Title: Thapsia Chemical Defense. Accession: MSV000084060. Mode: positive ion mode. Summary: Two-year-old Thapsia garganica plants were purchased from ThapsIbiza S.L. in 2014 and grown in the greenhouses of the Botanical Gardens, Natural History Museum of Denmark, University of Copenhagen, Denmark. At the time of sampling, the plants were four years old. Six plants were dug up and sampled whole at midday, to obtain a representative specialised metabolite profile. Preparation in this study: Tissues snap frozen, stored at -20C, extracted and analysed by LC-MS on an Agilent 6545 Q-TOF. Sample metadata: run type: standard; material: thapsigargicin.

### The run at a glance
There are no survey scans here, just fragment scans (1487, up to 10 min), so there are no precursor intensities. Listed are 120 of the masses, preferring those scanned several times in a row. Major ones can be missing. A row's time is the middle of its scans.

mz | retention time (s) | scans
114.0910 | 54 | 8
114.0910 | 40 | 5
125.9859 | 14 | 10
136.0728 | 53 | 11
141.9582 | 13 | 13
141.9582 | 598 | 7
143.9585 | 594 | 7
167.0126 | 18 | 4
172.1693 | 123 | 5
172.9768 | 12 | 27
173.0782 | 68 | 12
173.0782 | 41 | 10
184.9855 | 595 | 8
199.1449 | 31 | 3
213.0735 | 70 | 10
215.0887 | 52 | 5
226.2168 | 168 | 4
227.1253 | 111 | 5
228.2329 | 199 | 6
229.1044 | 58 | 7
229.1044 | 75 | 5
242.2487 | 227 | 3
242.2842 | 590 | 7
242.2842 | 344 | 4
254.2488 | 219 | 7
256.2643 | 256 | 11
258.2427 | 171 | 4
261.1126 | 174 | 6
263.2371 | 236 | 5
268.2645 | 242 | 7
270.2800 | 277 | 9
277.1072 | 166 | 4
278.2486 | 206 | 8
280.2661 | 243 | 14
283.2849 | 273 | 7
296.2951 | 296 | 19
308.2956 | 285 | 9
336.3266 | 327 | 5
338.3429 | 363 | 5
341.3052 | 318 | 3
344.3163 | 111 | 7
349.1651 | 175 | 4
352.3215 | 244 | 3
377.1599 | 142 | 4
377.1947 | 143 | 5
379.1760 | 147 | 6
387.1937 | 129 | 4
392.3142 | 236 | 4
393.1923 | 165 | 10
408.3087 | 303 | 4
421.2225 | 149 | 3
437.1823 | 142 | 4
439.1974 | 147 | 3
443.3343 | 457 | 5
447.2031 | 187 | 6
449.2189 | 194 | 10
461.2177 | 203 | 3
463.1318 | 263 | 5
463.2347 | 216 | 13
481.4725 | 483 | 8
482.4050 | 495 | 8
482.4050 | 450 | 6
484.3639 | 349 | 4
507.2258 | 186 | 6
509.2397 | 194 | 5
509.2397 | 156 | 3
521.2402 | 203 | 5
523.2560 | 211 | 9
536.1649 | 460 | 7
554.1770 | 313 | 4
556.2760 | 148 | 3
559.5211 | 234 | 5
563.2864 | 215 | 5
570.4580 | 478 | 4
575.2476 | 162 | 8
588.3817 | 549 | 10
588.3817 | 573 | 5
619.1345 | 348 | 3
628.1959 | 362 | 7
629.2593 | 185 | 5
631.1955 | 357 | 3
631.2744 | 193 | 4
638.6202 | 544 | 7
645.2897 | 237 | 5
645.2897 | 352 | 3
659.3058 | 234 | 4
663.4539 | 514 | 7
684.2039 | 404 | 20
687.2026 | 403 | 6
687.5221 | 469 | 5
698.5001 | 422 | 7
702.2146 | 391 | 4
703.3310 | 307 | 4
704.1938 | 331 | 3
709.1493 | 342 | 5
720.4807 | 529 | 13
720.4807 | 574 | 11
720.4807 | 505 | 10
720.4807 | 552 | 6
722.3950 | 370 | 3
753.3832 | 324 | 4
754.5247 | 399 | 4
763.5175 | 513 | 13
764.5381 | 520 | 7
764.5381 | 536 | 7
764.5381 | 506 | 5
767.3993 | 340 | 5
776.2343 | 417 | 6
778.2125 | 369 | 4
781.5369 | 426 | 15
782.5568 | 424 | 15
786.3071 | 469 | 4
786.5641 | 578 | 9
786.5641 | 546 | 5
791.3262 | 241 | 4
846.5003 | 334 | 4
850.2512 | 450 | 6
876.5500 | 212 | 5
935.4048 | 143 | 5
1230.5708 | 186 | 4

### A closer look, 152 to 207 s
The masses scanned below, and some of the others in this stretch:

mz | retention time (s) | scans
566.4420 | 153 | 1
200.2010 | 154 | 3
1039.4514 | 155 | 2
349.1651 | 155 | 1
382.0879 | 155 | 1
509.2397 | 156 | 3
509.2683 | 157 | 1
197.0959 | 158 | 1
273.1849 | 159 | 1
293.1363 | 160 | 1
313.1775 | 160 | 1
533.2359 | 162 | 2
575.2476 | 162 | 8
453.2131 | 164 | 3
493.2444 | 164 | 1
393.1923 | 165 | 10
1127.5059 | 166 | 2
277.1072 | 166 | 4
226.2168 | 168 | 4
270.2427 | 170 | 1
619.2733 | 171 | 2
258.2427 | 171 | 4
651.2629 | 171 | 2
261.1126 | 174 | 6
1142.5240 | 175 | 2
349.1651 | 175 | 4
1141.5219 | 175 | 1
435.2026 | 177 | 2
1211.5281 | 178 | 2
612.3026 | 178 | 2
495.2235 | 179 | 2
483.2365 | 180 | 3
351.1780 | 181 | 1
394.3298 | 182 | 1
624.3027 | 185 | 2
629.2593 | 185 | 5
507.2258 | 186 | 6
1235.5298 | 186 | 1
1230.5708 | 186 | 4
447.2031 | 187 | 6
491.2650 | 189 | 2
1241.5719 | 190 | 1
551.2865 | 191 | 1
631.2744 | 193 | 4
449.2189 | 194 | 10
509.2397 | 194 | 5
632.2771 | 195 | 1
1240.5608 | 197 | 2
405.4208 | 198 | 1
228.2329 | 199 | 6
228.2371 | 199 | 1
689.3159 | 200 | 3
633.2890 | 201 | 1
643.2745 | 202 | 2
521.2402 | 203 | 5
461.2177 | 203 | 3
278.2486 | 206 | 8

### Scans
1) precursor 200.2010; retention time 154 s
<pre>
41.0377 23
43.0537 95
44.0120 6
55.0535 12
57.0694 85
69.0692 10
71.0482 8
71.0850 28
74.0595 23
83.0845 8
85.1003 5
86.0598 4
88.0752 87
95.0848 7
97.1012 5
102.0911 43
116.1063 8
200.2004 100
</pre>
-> Tentatively Dodecanamide, CCCCCCCCCCCC(N)=O or a related isomer (C12H25NO, [M+H]+).
Peak assignments:
200.2004 C12H26NO+ precursor
116.1063 C6H14NO+ loss of C6H12
102.0911 C5H12NO+ loss of C7H14
97.1012 C7H13+
95.0848 C7H11+
88.0752 C4H10NO+
86.0598 C4H8NO+
85.1003 C6H13+
83.0845 C6H11+
74.0595 C3H8NO+
71.0850 C5H11+
71.0482 C4H7O+
69.0692 C5H9+
57.0694 C4H9+
55.0535 C4H7+
44.0120 CH2NO+
43.0537 C3H7+
41.0377 C3H5+

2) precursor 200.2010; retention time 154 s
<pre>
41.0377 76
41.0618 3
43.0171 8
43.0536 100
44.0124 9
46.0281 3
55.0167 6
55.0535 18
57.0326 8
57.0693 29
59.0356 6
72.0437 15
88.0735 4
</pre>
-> Likely formula C12H25NO ([M+H]+, ion C12H26NO+).
Peak assignments:
72.0437 C3H6NO+
57.0693 C4H9+
57.0326 C3H5O+
55.0535 C4H7+
55.0167 C3H3O+
44.0124 CH2NO+
43.0536 C3H7+
43.0171 C2H3O+
41.0377 C3H5+
Chance of each structure for C12H25NO [M+H]+:
Dodecanamide, CCCCCCCCCCCC(N)=O (10%)
other (90%)

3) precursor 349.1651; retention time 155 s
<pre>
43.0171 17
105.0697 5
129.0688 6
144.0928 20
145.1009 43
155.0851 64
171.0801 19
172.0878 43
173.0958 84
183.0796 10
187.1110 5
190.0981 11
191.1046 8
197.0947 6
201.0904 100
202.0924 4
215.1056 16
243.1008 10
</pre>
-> Best ion formula, uncertain: C19H25O6+.
Peak assignments:
243.1008 C15H15O3+
215.1056 C14H15O2+
201.0904 C13H13O2+
197.0947 C14H13O+
190.0981 C12H14O2+•
187.1110 C13H15O+
183.0796 C13H11O+
173.0958 C12H13O+
172.0878 C12H12O+•
171.0801 C12H11O+
155.0851 C12H11+
145.1009 C11H13+
144.0928 C11H12+•
129.0688 C10H9+
105.0697 C8H9+
43.0171 C2H3O+

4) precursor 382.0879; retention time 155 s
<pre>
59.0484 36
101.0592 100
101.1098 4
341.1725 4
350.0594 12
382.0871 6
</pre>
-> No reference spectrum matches. Ranked ion formulas (unconfirmed): C15H16N3O9+, score 0.60. Top candidate: [M+H]+ of C15H15N3O9. Under C15H16N3O9+: fragment formulas: 350.0594 C14H12N3O8+, 101.0592 C5H9O2+, 59.0484 C3H7O+. Losses from the precursor: CH4O to 350.0594.

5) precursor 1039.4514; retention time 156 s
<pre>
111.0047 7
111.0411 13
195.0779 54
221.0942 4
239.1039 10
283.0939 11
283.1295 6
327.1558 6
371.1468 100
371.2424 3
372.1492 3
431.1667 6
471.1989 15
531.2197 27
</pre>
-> Best ion formula, uncertain: C52H72NaO20+.
Peak assignments:
283.1295 C16H20NaO3+
239.1039 C14H16NaO2+
195.0779 C12H12NaO+
111.0411 C4H8NaO2+
111.0047 C3H4NaO3+
Chance of each structure for C26H36O10 [2M+Na]+:
Nortrilobolide, CC=C(C)C(=O)OC1CC2C(=C1C)C1OC(=O)C(C)(O)C1(O)C(OC(=O)CCC)CC2(C)OC(C)=O (24%)
other (76%)

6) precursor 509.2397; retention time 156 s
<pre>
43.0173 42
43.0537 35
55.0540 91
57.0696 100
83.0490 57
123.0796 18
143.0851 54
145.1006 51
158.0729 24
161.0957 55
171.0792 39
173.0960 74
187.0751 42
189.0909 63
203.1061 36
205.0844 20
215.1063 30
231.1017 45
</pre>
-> [M+H]+ of C26H36O10; best candidate, uncertain: Nortrilobolide, CC=C(C)C(=O)OC1CC2C(=C1C)C1OC(=O)C(C)(O)C1(O)C(OC(=O)CCC)CC2(C)OC(C)=O.
Peak assignments:
231.1017 C14H15O3+
215.1063 C14H15O2+
205.0844 C12H13O3+
203.1061 C13H15O2+
189.0909 C12H13O2+
187.0751 C12H11O2+
173.0960 C12H13O+
171.0792 C12H11O+
161.0957 C11H13O+
158.0729 C11H10O+•
145.1006 C11H13+
143.0851 C11H11+
123.0796 C8H11O+
83.0490 C5H7O+
57.0696 C4H9+
55.0540 C4H7+
43.0537 C3H7+
43.0173 C2H3O+
Chance of each structure for C26H36O10 [M+H]+:
Nortrilobolide, CC=C(C)C(=O)OC1CC2C(=C1C)C1OC(=O)C(C)(O)C1(O)C(OC(=O)CCC)CC2(C)OC(C)=O (55%)
other (45%)

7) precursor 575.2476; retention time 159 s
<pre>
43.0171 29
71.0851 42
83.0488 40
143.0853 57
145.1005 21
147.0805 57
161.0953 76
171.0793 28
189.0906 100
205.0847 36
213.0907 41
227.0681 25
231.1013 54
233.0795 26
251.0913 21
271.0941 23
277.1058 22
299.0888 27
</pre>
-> Likely formula C28H40O11 ([M+Na]+, ion C28H40NaO11+). Another ion of the same compound would help confirm this.
Peak assignments:
251.0913 C13H15O5+
231.1013 C14H15O3+
213.0907 C14H13O2+
205.0847 C12H13O3+
189.0906 C12H13O2+
171.0793 C12H11O+
161.0953 C11H13O+
147.0805 C10H11O+
145.1005 C11H13+
143.0853 C11H11+
83.0488 C5H7O+
71.0851 C5H11+
43.0171 C2H3O+

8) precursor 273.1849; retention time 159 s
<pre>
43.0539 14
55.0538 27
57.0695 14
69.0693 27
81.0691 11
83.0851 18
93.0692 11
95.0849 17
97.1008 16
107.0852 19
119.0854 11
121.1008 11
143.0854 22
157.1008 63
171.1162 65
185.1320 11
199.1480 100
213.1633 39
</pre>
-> Ion formula C18H25O2+; adduct and structure open.
Peak assignments:
213.1633 C16H21+ loss of C2H4O2
199.1480 C15H19+ loss of C3H6O2
185.1320 C14H17+ loss of C4H8O2
171.1162 C13H15+
157.1008 C12H13+
143.0854 C11H11+
121.1008 C9H13+
119.0854 C9H11+
107.0852 C8H11+
97.1008 C7H13+
95.0849 C7H11+
93.0692 C7H9+
83.0851 C6H11+
81.0691 C6H9+
69.0693 C5H9+
57.0695 C4H9+
55.0538 C4H7+
43.0539 C3H7+

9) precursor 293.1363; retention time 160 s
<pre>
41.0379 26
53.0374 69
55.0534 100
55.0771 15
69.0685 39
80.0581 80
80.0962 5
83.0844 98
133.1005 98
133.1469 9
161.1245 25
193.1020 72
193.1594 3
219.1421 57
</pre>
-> Best ion formula, uncertain: C14H22NaO5+. Another ion of the same compound would help confirm this.
Peak assignments:
133.1005 C10H13+
83.0844 C6H11+
69.0685 C5H9+
55.0534 C4H7+
53.0374 C4H5+
41.0379 C3H5+

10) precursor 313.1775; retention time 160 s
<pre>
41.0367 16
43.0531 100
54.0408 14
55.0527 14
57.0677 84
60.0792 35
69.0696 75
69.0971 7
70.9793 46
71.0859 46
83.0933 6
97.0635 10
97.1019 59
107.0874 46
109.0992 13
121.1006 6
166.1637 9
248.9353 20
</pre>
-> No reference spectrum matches. No formula scored well. Fragments with one fitting formula: 121.1006 C9H13+, 97.1019 C7H13+, 71.0859 C5H11+, 69.0696 C5H9+, 43.0531 C3H7+.

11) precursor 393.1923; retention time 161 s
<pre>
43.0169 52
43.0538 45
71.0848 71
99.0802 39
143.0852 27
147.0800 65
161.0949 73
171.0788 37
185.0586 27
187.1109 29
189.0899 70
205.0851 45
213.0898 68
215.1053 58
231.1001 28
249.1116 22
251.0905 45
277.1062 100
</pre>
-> Likely formula C21H28O7 ([M+H]+, ion C21H29O7+).
Peak assignments:
277.1062 C15H17O5+
251.0905 C13H15O5+
249.1116 C14H17O4+
231.1001 C14H15O3+
215.1053 C14H15O2+
213.0898 C14H13O2+
205.0851 C12H13O3+
189.0899 C12H13O2+
187.1109 C13H15O+
185.0586 C12H9O2+
171.0788 C12H11O+
161.0949 C11H13O+
147.0800 C10H11O+
143.0852 C11H11+
99.0802 C6H11O+
71.0848 C5H11+
43.0538 C3H7+
43.0169 C2H3O+

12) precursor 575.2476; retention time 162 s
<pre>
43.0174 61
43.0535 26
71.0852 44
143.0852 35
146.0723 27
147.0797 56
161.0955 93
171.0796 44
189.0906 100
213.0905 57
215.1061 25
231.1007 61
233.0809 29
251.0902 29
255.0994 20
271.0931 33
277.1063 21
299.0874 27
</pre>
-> Likely formula C28H40O11 ([M+Na]+, ion C28H40NaO11+). Another ion of the same compound would help confirm this.
Peak assignments:
299.0874 C15H16NaO5+
277.1063 C15H17O5+
271.0931 C14H16NaO4+
251.0902 C13H15O5+
233.0809 C13H13O4+
231.1007 C14H15O3+
215.1061 C14H15O2+
213.0905 C14H13O2+
189.0906 C12H13O2+
171.0796 C12H11O+
161.0955 C11H13O+
147.0797 C10H11O+
146.0723 C10H10O+•
143.0852 C11H11+
71.0852 C5H11+
43.0535 C3H7+
43.0174 C2H3O+

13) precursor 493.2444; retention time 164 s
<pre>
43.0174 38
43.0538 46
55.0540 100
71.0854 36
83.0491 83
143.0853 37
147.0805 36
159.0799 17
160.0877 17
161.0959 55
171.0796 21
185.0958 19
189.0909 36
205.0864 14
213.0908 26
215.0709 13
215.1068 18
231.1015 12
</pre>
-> Ion formula C26H37O9+; adduct and structure open.
Peak assignments:
231.1015 C14H15O3+
215.1068 C14H15O2+
215.0709 C13H11O3+
213.0908 C14H13O2+
205.0864 C12H13O3+
189.0909 C12H13O2+
185.0958 C13H13O+
171.0796 C12H11O+
161.0959 C11H13O+
160.0877 C11H12O+•
159.0799 C11H11O+
147.0805 C10H11O+
143.0853 C11H11+
83.0491 C5H7O+
71.0854 C5H11+
55.0540 C4H7+
43.0538 C3H7+
43.0174 C2H3O+

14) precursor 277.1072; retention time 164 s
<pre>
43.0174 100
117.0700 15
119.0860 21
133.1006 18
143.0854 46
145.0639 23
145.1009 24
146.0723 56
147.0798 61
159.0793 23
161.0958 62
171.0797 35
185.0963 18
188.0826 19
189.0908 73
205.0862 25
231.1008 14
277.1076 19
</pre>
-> Ion formula C15H17O5+; adduct and structure open.
Peak assignments:
277.1076 C15H17O5+ precursor
231.1008 C14H15O3+ loss of CH2O2
205.0862 C12H13O3+ loss of C3H4O2
189.0908 C12H13O2+ loss of C3H4O3
188.0826 C12H12O2+•
185.0963 C13H13O+ loss of C2H4O4
171.0797 C12H11O+
161.0958 C11H13O+
159.0793 C11H11O+
147.0798 C10H11O+
146.0723 C10H10O+•
145.1009 C11H13+
145.0639 C10H9O+
143.0854 C11H11+
133.1006 C10H13+
119.0860 C9H11+
117.0700 C9H9+
43.0174 C2H3O+

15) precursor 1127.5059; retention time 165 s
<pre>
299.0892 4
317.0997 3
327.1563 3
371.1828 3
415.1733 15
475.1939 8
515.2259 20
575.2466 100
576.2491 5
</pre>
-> Elutes with scan 7, and the two masses fit one molecule, C28H40O11, as [M+Na]+ there and [2M+Na]+ here. The ion is then C56H80NaO22+.

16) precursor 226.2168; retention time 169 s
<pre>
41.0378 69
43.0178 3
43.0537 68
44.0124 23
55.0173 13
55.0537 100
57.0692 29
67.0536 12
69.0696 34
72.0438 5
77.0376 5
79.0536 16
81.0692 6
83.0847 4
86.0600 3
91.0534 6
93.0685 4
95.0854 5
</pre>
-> Ion formula C14H28NO+; adduct and structure open.
Peak assignments:
95.0854 C7H11+
93.0685 C7H9+
91.0534 C7H7+
83.0847 C6H11+
81.0692 C6H9+
79.0536 C6H7+
77.0376 C6H5+
72.0438 C3H6NO+
69.0696 C5H9+
67.0536 C5H7+
57.0692 C4H9+
55.0537 C4H7+
55.0173 C3H3O+
44.0124 CH2NO+
43.0537 C3H7+
41.0378 C3H5+

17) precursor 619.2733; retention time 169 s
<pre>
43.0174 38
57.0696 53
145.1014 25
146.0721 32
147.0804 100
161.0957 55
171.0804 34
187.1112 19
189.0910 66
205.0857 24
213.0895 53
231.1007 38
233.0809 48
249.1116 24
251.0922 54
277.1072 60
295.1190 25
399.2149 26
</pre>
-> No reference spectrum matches. Ranked ion formulas (unconfirmed): C32H43O12+, score 0.30. Fragments with one fitting formula: 145.1014 C11H13+, 57.0696 C4H9+, 43.0174 C2H3O+.

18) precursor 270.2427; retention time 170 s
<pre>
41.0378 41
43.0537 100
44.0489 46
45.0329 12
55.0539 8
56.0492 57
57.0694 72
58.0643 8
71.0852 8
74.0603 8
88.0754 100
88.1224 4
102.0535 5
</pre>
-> Ion formula C16H32NO2+; adduct and structure open.
Peak assignments:
102.0535 C4H8NO2+
88.0754 C4H10NO+
74.0603 C3H8NO+
71.0852 C5H11+
58.0643 C3H8N+
57.0694 C4H9+
56.0492 C3H6N+
55.0539 C4H7+
45.0329 C2H5O+
44.0489 C2H6N+
43.0537 C3H7+
41.0378 C3H5+

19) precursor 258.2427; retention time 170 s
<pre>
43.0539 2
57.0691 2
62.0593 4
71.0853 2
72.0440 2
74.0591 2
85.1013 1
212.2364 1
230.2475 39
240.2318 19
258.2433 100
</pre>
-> Likely formula C15H31NO2 ([M+H]+, ion C15H32NO2+). Class: Carboxylic acids and derivatives.
Peak assignments:
258.2433 C15H32NO2+ precursor
240.2318 C15H30NO+ loss of H2O
230.2475 C14H32NO+ loss of CO
72.0440 C3H6NO+
71.0853 C5H11+
62.0593 C2H8NO+
57.0691 C4H9+
43.0539 C3H7+
Chance of each structure for C15H31NO2 [M+H]+:
CCCCCCCCCCCCN(C=O)CCO (in silico) (20%)
other (80%)

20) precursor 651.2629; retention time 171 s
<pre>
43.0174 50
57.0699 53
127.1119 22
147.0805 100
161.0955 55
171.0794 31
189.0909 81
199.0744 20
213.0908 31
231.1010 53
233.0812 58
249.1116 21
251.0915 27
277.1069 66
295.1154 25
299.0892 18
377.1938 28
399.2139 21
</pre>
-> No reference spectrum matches. Ranked ion formulas (unconfirmed): C32H43O14+, score 0.34. Fragments with one fitting formula: 127.1119 C8H15O+, 57.0699 C4H9+, 43.0174 C2H3O+.

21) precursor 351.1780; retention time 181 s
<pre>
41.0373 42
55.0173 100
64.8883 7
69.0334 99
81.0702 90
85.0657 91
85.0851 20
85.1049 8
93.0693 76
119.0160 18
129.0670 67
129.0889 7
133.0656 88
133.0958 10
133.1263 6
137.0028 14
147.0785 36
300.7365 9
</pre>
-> Best ion formula, uncertain: C17H28NaO6+. This spectrum alone may not be enough to confirm it.
Peak assignments:
147.0785 C8H12NaO+
133.0656 C9H9O+
93.0693 C7H9+
85.0657 C5H9O+
81.0702 C6H9+
69.0334 C4H5O+
55.0173 C3H3O+
41.0373 C3H5+

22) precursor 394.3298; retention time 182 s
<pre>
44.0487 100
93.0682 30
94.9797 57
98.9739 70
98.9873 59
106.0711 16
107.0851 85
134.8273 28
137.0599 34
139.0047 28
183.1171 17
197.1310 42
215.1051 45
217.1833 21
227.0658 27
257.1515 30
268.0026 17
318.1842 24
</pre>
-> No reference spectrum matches. No formula scored well. Fragments with one fitting formula: 107.0851 C8H11+, 44.0487 C2H6N+.

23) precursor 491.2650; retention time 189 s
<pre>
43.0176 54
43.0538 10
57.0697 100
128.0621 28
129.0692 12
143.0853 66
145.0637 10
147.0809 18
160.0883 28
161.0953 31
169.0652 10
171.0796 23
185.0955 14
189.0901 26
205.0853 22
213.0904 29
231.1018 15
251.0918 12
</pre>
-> Ion formula C27H39O8+; adduct and structure open.
Peak assignments:
251.0918 C13H15O5+
231.1018 C14H15O3+
213.0904 C14H13O2+
205.0853 C12H13O3+
189.0901 C12H13O2+
185.0955 C13H13O+
171.0796 C12H11O+
169.0652 C12H9O+
161.0953 C11H13O+
160.0883 C11H12O+•
147.0809 C10H11O+
145.0637 C10H9O+
143.0853 C11H11+
129.0692 C10H9+
128.0621 C10H8+•
57.0697 C4H9+
43.0538 C3H7+
43.0176 C2H3O+

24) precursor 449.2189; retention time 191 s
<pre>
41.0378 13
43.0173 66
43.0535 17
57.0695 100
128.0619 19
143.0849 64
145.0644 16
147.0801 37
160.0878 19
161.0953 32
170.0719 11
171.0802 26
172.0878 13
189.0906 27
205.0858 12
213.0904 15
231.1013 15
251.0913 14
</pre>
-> Best ion formula, uncertain: C24H33O8+.
Peak assignments:
251.0913 C13H15O5+
231.1013 C14H15O3+
213.0904 C14H13O2+
205.0858 C12H13O3+
189.0906 C12H13O2+
172.0878 C12H12O+•
171.0802 C12H11O+
170.0719 C12H10O+•
161.0953 C11H13O+
160.0878 C11H12O+•
147.0801 C10H11O+
145.0644 C10H9O+
143.0849 C11H11+
128.0619 C10H8+•
57.0695 C4H9+
43.0535 C3H7+
43.0173 C2H3O+
41.0378 C3H5+

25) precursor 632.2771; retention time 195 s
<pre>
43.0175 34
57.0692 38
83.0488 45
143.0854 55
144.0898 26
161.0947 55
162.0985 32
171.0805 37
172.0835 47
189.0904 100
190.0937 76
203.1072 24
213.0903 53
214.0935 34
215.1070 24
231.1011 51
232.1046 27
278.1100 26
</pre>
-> Best ion formula, uncertain: C31H44NaO12+. The selected precursor is its M+1 isotope peak.

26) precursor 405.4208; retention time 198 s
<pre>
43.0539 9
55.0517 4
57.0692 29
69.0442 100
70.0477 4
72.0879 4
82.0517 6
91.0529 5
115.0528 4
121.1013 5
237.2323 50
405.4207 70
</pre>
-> Tentatively 1,3-didodecylimidazol-1-ium, CCCCCCCCCCCCn1cc[n+](CCCCCCCCCCCC)c1 or a related isomer (C27H53N2, [M]+).
Peak assignments:
405.4207 C27H53N2+ precursor
237.2323 C15H29N2+
121.1013 C9H13+
91.0529 C7H7+
69.0442 C3H5N2+
57.0692 C4H9+
43.0539 C3H7+
Chance of each structure for C27H53N2 [M]+:
1,3-didodecylimidazol-1-ium, CCCCCCCCCCCCn1cc[n+](CCCCCCCCCCCC)c1 (41%)
1,1-didodecylimidazol-1-ium, CCCCCCCCCCCC[N+]1(CCCCCCCCCCCC)C=CN=C1 (5%)
1-dodecan-2-yl-3-dodecylimidazol-3-ium, CCCCCCCCCCCC[n+]1ccn(C(C)CCCCCCCCCC)c1 (4%)
other (50%)

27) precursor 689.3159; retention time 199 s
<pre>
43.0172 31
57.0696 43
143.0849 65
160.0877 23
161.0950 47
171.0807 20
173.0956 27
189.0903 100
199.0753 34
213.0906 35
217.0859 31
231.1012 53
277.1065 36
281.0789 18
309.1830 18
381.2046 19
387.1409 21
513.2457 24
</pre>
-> Likely formula C34H50O13 ([M+Na]+, ion C34H50NaO13+). Class: Carboxylic acids and derivatives. This scan alone may not settle the call.
Peak assignments:
277.1065 C15H17O5+
231.1012 C14H15O3+
217.0859 C13H13O3+
213.0906 C14H13O2+
199.0753 C13H11O2+
189.0903 C12H13O2+
173.0956 C12H13O+
171.0807 C12H11O+
161.0950 C11H13O+
160.0877 C11H12O+•
143.0849 C11H11+
57.0696 C4H9+
43.0172 C2H3O+

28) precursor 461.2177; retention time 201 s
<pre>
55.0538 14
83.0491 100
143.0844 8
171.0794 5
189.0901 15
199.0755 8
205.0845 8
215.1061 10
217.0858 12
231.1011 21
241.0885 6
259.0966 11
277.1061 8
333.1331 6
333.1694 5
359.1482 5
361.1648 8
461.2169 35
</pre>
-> Best ion formula, uncertain: C25H33O8+.
Peak assignments:
461.2169 C25H33O8+ precursor
361.1648 C20H25O6+
359.1482 C20H23O6+
333.1694 C19H25O5+
333.1331 C18H21O6+
277.1061 C15H17O5+
259.0966 C15H15O4+
231.1011 C14H15O3+
217.0858 C13H13O3+
215.1061 C14H15O2+
205.0845 C12H13O3+
199.0755 C13H11O2+
189.0901 C12H13O2+
171.0794 C12H11O+
143.0844 C11H11+
83.0491 C5H7O+
55.0538 C4H7+

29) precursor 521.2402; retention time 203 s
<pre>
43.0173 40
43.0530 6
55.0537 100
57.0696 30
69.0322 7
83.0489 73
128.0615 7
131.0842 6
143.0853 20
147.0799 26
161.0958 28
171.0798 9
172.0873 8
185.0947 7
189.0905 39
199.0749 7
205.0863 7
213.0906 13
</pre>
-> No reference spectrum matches. Ranked ion formulas (unconfirmed): C27H37O10+, score 0.17. Fragments with one fitting formula: 143.0853 C11H11+, 57.0696 C4H9+, 55.0537 C4H7+, 43.0530 C3H7+, 43.0173 C2H3O+.

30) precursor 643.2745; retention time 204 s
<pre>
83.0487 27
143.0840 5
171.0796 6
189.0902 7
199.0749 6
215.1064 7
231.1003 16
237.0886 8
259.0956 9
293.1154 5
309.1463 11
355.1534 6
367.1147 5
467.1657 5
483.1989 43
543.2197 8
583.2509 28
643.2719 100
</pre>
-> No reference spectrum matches. Ranked ion formulas (unconfirmed): C34H43O12+, score 0.27. Losses from the precursor: C2H4O2 to 583.2509.

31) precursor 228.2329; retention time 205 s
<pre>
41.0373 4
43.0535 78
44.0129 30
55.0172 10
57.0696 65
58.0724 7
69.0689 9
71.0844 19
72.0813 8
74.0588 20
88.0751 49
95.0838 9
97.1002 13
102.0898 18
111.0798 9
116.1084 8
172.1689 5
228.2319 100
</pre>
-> Likely Tetradecanamide, CCCCCCCCCCCCCC(N)=O or a close isomer (C14H29NO, [M+H]+).
Peak assignments:
228.2319 C14H30NO+ precursor
172.1689 C10H22NO+ loss of C4H8
111.0798 C7H11O+
97.1002 C7H13+
88.0751 C4H10NO+
74.0588 C3H8NO+
72.0813 C4H10N+
71.0844 C5H11+
69.0689 C5H9+
57.0696 C4H9+
55.0172 C3H3O+
44.0129 CH2NO+
43.0535 C3H7+
41.0373 C3H5+

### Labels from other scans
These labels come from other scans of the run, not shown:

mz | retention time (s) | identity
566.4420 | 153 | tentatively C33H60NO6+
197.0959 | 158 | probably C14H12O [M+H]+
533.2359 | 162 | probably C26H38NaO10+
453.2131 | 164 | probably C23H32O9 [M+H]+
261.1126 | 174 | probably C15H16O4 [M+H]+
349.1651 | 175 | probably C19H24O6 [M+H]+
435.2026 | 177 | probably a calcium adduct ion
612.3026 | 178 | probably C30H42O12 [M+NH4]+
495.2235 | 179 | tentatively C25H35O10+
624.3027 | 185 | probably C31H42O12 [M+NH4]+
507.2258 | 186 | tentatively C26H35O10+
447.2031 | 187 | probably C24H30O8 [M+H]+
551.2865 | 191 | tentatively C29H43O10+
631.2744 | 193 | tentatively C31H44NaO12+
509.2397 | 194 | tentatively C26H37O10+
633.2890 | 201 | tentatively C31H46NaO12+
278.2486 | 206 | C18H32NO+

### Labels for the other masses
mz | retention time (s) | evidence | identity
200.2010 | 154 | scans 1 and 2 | tentatively Dodecanamide or an isomer, C12H25NO [M+H]+, usually a lab contaminant
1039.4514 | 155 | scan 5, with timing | probably [2M+Na]+ of the molecule that gives 509.2397 (tentatively Nortrilobolide)
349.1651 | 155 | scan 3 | tentatively C19H25O6+
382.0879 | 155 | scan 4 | unknown
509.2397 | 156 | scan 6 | tentatively Nortrilobolide, C26H36O10 [M+H]+
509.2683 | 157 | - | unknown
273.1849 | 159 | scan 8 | C18H25O2+
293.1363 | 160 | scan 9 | tentatively C14H22NaO5+
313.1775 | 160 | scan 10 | unknown
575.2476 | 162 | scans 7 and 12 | probably C28H40O11 [M+Na]+
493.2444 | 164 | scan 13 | C26H37O9+
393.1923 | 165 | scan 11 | probably C21H28O7 [M+H]+
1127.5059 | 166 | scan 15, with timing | probably [2M+Na]+ of the molecule that gives 575.2476 (C28H40O11)
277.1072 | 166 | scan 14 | C15H17O5+
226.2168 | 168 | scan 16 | C14H28NO+
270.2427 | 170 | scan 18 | C16H32NO2+
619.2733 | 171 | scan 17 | unknown
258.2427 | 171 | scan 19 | probably C15H31NO2 [M+H]+
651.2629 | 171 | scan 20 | unknown
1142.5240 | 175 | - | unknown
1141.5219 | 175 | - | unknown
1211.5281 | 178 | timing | probably [2M+Na]+ of the molecule that gives 612.3026 (C30H42O12)
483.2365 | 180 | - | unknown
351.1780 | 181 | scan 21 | tentatively C17H28NaO6+
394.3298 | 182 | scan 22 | unknown
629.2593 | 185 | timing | probably [M+Na]+ of the molecule that gives 624.3027 (C31H42O12)
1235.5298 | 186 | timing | probably [2M+Na]+ of the molecule that gives 624.3027 (C31H42O12)
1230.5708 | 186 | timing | probably [2M+NH4]+ of the molecule that gives 624.3027 (C31H42O12)
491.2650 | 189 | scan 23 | C27H39O8+
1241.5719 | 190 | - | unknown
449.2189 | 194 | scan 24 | tentatively C24H33O8+
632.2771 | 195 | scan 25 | perhaps an isotope peak of C31H44NaO12+
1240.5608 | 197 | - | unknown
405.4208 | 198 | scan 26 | tentatively 1,3-didodecylimidazol-1-ium or an isomer, C27H53N2 [M]+
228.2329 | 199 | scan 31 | likely Tetradecanamide or an isomer, C14H29NO [M+H]+, usually a lab contaminant
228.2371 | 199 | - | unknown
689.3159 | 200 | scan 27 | probably C34H50O13 [M+Na]+
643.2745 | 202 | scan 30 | unknown
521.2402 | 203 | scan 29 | unknown
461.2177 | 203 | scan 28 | tentatively C25H33O8+

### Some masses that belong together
- At 156 s, 2 masses probably come from one molecule, tentatively Nortrilobolide (C26H36O10): 509.2397 [M+H]+ and 1039.4514 [2M+Na]+.
- At 162 s, 2 masses probably come from one molecule, C28H40O11: 575.2476 [M+Na]+ and 1127.5059 [2M+Na]+.
- At 178 s, 2 masses probably come from one molecule, C30H42O12: 612.3026 [M+NH4]+ and 1211.5281 [2M+Na]+.
- At 185 s, 4 masses probably come from one molecule, C31H42O12: 624.3027 [M+NH4]+, 629.2593 [M+Na]+, 1235.5298 [2M+Na]+ and 1230.5708 [2M+NH4]+.